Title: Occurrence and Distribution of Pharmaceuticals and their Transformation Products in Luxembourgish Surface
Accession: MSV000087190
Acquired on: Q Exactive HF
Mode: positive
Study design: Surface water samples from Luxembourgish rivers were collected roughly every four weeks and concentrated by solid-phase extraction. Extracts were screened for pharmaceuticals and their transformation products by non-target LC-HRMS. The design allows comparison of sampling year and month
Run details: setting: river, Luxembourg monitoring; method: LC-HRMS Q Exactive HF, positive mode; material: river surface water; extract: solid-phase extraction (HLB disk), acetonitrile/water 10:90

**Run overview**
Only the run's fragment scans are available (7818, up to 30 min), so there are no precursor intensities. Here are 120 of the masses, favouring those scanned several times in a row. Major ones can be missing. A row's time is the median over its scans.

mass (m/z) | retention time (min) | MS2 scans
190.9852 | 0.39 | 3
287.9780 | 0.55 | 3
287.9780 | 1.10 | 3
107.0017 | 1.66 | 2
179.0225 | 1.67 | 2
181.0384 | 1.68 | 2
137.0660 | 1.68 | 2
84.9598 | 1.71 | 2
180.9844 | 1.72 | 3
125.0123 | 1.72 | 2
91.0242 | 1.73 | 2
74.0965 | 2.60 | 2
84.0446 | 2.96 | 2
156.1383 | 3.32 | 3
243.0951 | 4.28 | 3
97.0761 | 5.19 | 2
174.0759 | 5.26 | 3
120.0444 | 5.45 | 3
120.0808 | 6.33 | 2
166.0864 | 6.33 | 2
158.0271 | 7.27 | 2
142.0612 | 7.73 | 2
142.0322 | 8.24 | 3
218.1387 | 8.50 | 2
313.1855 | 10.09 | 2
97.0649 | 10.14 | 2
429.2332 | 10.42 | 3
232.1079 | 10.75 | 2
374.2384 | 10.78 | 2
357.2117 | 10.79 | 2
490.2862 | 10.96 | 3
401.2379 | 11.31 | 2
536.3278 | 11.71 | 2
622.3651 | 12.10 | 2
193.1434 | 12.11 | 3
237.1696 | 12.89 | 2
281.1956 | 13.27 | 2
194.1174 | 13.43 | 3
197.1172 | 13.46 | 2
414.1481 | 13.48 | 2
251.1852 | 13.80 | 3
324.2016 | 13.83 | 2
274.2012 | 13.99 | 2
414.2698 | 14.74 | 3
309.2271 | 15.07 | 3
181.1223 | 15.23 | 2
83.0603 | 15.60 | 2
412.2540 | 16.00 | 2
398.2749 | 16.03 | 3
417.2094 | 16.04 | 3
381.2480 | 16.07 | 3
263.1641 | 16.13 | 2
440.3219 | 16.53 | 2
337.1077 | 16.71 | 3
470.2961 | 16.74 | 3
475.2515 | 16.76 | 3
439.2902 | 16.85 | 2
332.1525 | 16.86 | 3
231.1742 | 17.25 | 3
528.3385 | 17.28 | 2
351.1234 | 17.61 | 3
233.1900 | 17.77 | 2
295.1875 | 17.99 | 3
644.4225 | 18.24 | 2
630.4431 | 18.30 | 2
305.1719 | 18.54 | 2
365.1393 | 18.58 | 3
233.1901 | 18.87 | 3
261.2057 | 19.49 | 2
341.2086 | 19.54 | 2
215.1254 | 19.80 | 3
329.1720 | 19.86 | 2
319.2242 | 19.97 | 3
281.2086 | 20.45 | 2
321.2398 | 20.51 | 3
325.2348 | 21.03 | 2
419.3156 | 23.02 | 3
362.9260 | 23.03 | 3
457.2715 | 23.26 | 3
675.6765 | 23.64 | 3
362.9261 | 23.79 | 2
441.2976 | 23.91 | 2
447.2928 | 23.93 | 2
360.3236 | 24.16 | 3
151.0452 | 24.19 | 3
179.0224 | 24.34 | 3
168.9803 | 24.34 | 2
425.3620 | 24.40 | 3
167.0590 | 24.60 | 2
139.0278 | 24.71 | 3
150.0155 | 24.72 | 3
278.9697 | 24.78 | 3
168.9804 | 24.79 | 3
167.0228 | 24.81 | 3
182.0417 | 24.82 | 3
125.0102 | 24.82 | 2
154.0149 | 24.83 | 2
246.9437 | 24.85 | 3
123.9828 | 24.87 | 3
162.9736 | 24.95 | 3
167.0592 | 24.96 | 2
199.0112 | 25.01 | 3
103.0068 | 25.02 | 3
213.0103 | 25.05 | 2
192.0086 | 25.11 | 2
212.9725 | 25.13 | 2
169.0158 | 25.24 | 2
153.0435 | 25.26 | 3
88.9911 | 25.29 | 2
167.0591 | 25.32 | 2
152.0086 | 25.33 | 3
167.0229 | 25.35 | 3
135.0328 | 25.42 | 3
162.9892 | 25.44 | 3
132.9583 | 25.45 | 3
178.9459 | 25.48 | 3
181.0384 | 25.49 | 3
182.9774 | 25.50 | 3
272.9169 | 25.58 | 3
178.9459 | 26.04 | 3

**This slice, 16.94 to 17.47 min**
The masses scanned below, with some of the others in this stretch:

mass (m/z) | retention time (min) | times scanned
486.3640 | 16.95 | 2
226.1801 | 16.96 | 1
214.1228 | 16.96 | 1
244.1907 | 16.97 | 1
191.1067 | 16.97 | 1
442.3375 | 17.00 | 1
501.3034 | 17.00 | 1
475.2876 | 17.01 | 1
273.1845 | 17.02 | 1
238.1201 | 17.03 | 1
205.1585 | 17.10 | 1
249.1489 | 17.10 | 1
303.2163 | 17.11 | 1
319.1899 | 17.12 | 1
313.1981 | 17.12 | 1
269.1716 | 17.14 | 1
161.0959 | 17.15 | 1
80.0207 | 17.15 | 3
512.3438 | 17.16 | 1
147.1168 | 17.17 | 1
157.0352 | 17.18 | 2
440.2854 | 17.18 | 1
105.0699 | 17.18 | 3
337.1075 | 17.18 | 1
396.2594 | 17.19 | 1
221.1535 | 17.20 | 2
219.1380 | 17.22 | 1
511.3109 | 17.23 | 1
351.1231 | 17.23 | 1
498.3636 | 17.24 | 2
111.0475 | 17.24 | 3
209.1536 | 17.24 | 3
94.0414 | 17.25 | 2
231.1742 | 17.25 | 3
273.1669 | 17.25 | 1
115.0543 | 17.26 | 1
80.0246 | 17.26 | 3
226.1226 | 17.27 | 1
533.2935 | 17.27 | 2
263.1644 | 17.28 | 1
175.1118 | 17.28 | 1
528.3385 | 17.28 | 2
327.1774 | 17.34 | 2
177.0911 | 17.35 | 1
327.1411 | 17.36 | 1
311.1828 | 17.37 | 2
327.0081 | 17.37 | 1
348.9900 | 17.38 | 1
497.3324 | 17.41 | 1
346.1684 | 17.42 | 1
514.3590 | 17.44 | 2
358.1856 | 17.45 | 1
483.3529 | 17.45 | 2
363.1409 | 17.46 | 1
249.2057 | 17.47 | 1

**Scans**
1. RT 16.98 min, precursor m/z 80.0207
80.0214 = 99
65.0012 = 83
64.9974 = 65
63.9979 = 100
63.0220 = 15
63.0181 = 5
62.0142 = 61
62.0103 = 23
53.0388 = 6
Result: Precursor loses H2O to 62.0103.

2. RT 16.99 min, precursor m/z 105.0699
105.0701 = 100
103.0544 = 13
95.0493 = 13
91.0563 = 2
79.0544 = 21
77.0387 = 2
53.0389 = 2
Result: The ion is C8H9+. May be an in-source fragment.

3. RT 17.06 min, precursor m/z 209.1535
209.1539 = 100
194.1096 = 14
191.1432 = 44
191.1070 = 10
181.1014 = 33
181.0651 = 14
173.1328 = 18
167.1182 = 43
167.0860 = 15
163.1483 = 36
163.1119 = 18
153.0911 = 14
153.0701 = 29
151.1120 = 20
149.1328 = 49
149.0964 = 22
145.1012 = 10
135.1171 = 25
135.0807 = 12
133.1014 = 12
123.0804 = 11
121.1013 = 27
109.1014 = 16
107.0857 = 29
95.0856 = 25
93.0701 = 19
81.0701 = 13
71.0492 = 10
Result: C13H21O2+; most likely C13H20O2 as [M+H]+. No structure assigned. Confidence 0.81.

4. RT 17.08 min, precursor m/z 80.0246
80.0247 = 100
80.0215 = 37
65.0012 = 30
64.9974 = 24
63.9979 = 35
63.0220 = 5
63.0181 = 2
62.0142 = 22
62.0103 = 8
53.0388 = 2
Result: The ion is C2H7OS+. The selected precursor is its M+1 isotope peak.

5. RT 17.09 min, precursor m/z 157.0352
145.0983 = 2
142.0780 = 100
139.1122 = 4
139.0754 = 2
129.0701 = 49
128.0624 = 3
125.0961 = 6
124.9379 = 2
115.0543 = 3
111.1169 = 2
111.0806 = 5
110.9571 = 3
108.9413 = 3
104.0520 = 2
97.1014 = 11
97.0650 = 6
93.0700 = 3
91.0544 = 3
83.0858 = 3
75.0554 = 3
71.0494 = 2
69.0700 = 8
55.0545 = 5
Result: Ion formula probably C4H13O2S2+. Another ion of the same compound would help confirm this.

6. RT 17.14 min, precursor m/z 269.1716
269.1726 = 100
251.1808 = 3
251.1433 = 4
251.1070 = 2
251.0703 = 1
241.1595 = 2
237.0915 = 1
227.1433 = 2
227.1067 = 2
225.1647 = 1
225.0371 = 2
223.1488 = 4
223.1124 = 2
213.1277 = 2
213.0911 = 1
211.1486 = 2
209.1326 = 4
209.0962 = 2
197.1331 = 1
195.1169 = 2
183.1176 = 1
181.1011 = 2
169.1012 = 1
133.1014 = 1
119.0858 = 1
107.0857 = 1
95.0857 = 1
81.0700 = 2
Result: Unknown.

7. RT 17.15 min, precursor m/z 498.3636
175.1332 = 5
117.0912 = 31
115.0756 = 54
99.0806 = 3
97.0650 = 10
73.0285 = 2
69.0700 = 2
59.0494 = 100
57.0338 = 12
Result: C24H52NO9+; most likely C24H48O9 as [M+NH4]+. No structure assigned. Confidence 0.88. Likely class: Organooxygen compounds.

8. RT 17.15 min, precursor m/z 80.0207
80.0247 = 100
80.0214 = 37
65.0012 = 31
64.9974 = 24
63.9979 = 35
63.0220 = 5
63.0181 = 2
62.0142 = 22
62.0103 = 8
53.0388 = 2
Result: Precursor loses H2O to 62.0103.

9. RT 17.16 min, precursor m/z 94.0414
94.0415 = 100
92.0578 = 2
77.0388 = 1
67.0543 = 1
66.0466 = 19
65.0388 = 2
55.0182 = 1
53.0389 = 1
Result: Precursor loses CO to 66.0466. By mass alone: 65.0388 C5H5+, 53.0389 C4H5+.

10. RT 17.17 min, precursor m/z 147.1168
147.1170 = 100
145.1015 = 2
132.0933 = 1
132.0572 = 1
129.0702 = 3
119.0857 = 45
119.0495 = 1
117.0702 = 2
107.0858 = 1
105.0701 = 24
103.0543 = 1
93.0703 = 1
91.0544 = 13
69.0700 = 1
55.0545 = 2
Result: Assigned ions: 119.0857 C9H11+, 105.0701 C8H9+. The ion is C11H15+. Confidence 1.00.

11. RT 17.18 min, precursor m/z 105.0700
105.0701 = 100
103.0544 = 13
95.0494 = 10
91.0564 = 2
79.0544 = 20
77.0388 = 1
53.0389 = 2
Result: Assigned product ions: 79.0544 C6H7+, 53.0389 C4H5+. The ion is C8H9+.

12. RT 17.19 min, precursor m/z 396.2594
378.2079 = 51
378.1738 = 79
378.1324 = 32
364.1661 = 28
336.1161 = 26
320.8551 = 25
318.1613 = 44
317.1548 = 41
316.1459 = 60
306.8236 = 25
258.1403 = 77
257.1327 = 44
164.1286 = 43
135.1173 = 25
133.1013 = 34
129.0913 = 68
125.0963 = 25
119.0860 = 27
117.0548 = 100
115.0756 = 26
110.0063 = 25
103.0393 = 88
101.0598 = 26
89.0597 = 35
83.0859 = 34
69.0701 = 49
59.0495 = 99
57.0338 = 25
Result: Tentative formulas, best first: C18H38NO8+ 0.17. By mass alone: 129.0913 C7H13O2+, 117.0548 C5H9O3+, 103.0393 C4H7O3+, 69.0701 C5H9+, 59.0495 C3H7O+.

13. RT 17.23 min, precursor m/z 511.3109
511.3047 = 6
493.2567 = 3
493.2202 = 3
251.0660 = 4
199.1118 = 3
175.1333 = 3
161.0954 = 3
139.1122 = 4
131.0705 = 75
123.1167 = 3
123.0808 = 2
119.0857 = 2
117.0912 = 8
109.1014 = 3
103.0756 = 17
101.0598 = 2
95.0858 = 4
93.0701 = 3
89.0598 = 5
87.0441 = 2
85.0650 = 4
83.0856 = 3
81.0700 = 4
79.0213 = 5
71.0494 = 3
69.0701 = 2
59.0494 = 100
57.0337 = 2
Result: C24H47O11+; most likely C24H46O11 as [M+H]+. No structure assigned. Confidence 0.73.

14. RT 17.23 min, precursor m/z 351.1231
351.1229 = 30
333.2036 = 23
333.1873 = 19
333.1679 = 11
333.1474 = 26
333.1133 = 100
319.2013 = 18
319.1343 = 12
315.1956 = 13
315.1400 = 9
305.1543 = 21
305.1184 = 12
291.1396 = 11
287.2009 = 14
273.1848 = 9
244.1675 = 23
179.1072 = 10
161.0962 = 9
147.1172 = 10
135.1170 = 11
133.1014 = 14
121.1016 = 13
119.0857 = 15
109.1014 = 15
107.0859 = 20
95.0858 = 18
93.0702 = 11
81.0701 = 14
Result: Tentative formulas, best first: C21H19O5+ 0.87. Precursor loses H2O to 333.1133, CH2O2 to 305.1184. By mass alone: 119.0857 C9H11+, 109.1014 C8H13+, 107.0859 C8H11+, 95.0858 C7H11+, 81.0701 C6H9+.

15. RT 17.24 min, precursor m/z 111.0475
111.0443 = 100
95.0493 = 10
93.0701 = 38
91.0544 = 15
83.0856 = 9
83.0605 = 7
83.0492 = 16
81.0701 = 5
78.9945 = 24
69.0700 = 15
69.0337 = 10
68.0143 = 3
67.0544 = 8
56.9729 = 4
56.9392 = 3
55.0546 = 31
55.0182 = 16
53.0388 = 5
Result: No confident match or formula.

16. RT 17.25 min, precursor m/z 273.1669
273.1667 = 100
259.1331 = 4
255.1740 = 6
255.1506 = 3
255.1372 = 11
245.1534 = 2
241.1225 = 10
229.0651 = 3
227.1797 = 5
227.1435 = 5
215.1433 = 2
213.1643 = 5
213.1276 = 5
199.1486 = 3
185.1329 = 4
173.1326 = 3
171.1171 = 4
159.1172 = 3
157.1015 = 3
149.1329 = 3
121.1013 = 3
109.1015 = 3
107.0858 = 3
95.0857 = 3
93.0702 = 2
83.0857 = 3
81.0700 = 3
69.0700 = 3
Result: By mass alone: 171.1171 C13H15+, 159.1172 C12H15+, 157.1015 C12H13+, 121.1013 C9H13+, 107.0858 C8H11+.

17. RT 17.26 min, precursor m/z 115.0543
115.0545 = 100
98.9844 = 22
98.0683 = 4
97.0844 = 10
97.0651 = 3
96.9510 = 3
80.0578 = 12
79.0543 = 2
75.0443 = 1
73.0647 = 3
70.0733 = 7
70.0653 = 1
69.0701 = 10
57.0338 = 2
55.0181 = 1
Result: Ion formula probably C9H7+. May be an in-source fragment.

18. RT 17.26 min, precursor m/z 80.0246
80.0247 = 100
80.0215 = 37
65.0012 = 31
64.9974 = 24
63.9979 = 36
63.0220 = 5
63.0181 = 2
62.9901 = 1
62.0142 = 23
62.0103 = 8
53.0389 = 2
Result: The ion is C2H7OS+. The selected precursor is its M+1 isotope peak.

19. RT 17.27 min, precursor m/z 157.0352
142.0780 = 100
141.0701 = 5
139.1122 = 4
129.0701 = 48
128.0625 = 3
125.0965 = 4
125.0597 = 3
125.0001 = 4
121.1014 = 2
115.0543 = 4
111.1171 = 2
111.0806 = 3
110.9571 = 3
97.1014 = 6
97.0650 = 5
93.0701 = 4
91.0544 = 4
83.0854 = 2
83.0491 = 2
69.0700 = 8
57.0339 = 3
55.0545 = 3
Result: Ion formula probably C4H13O2S2+. Another ion of the same compound would help confirm this.

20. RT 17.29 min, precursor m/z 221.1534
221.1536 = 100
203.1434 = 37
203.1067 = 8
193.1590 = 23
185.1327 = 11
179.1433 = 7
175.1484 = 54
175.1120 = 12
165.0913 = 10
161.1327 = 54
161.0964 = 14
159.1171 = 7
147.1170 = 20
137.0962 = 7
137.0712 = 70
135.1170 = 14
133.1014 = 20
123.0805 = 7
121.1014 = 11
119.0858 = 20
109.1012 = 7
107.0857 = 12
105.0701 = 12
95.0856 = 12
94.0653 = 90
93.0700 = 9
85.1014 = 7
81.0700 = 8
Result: Assigned product ions: 203.1434 C14H19O+, 175.1484 C13H19+, 161.1327 C12H17+. The ion is C14H21O2+. Confidence 1.00.

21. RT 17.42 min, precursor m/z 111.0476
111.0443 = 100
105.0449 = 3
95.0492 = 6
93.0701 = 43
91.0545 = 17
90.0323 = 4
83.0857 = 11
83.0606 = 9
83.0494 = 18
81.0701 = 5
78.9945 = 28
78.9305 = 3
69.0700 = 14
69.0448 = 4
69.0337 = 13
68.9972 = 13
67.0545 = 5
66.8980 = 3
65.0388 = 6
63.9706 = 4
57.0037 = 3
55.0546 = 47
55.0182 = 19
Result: Unknown.

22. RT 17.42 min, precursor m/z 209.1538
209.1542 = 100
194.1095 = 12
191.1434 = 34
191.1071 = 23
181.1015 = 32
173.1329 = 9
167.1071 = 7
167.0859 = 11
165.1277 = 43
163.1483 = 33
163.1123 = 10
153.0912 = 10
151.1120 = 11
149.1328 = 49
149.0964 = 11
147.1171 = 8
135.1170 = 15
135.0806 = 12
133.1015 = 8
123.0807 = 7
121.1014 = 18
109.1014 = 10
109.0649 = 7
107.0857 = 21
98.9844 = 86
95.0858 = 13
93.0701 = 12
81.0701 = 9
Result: Peaks explained: 191.1434 C13H19O+, 165.1277 C11H17O+, 149.1328 C11H17+. The ion is C13H21O2+. Confidence 1.00.

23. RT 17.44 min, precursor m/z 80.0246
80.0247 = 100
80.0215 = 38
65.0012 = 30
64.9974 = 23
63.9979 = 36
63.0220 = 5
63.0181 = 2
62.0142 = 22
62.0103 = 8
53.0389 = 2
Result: The ion is C2H7OS+. The selected precursor is its M+1 isotope peak.

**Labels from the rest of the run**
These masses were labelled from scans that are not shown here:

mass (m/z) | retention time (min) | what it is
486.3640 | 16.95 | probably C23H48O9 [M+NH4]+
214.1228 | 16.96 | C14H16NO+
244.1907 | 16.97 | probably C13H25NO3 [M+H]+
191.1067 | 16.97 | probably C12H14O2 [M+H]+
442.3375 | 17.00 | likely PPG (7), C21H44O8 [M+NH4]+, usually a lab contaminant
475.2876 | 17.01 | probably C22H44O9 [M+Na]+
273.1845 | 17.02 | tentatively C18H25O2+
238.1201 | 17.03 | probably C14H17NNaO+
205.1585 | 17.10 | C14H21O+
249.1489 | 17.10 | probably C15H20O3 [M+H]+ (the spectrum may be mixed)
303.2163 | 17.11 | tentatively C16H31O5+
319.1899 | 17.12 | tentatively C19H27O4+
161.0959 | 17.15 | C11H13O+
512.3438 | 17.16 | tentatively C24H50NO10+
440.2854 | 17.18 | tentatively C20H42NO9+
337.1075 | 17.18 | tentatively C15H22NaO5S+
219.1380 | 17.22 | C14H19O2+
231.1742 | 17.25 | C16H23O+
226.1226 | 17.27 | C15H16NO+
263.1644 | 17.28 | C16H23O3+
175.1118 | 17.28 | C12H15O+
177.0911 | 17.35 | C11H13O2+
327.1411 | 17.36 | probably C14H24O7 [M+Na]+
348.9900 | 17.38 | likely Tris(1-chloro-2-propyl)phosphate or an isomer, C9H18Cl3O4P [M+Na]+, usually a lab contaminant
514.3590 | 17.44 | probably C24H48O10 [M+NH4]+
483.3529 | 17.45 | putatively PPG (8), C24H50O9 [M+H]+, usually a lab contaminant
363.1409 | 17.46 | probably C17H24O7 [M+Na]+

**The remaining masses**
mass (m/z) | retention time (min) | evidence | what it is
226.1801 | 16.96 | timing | probably [M+H-H2O]+ of the molecule that gives 244.1907 (C13H25NO3)
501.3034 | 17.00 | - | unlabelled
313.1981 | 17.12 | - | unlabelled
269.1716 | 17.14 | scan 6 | unlabelled
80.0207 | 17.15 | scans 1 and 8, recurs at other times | unlabelled (perhaps background, or a peak's tail)
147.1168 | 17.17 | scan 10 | C11H15+
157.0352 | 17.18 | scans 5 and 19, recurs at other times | tentatively C4H13O2S2+ (perhaps background, or a peak's tail)
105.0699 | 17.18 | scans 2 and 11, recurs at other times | probably C8H9+ (perhaps background, or a peak's tail)
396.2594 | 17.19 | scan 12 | unlabelled
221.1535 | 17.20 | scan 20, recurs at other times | C14H21O2+ (perhaps background, or a peak's tail)
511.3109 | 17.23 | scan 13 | probably C24H46O11 [M+H]+
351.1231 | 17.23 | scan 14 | unlabelled
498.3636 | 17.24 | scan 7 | probably C24H48O9 [M+NH4]+
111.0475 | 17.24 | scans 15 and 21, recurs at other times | unlabelled (perhaps background, or a peak's tail)
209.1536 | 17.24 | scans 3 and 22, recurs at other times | probably C13H20O2 [M+H]+ (perhaps background, or a peak's tail)
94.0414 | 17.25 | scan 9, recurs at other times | unlabelled (perhaps background, or a peak's tail)
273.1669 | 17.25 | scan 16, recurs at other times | unlabelled (perhaps background, or a peak's tail)
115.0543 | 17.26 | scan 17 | tentatively C9H7+
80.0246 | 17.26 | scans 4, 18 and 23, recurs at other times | perhaps an isotope peak of C2H7OS+ (perhaps background, or a peak's tail)
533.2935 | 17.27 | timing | probably [M+Na]+ of the molecule that gives 511.3109 (C24H46O11)
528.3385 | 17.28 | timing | probably [M+NH4]+ of the molecule that gives 511.3109 (C24H46O11)
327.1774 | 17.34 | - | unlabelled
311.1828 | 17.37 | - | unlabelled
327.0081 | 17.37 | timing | probably [M+H]+ of the molecule that gives 348.9900 (likely Tris(1-chloro-2-propyl)phosphate or an isomer), usually a lab contaminant
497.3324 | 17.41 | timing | probably [M+H]+ of the molecule that gives 514.3590 (C24H48O10)
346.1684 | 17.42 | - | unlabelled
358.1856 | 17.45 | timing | probably [M+NH4]+ of the molecule that gives 363.1409 (C17H24O7)
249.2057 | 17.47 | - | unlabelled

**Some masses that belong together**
- At 16.97 min, 2 masses probably come from one molecule, C13H25NO3: 244.1907 [M+H]+ and 226.1801 [M+H-H2O]+.
- At 17.23 min, 3 masses probably come from one molecule, C24H46O11: 511.3109 [M+H]+, 533.2935 [M+Na]+ and 528.3385 [M+NH4]+.
- At 17.38 min, 2 masses probably come from one molecule, likely Tris(1-chloro-2-propyl)phosphate or an isomer (C9H18Cl3O4P), usually a lab contaminant: 348.9900 [M+Na]+ and 327.0081 [M+H]+.
- At 17.44 min, 2 masses probably come from one molecule, C24H48O10: 514.3590 [M+NH4]+ and 497.3324 [M+H]+.
- At 17.46 min, 2 masses probably come from one molecule, C17H24O7: 363.1409 [M+Na]+ and 358.1856 [M+NH4]+.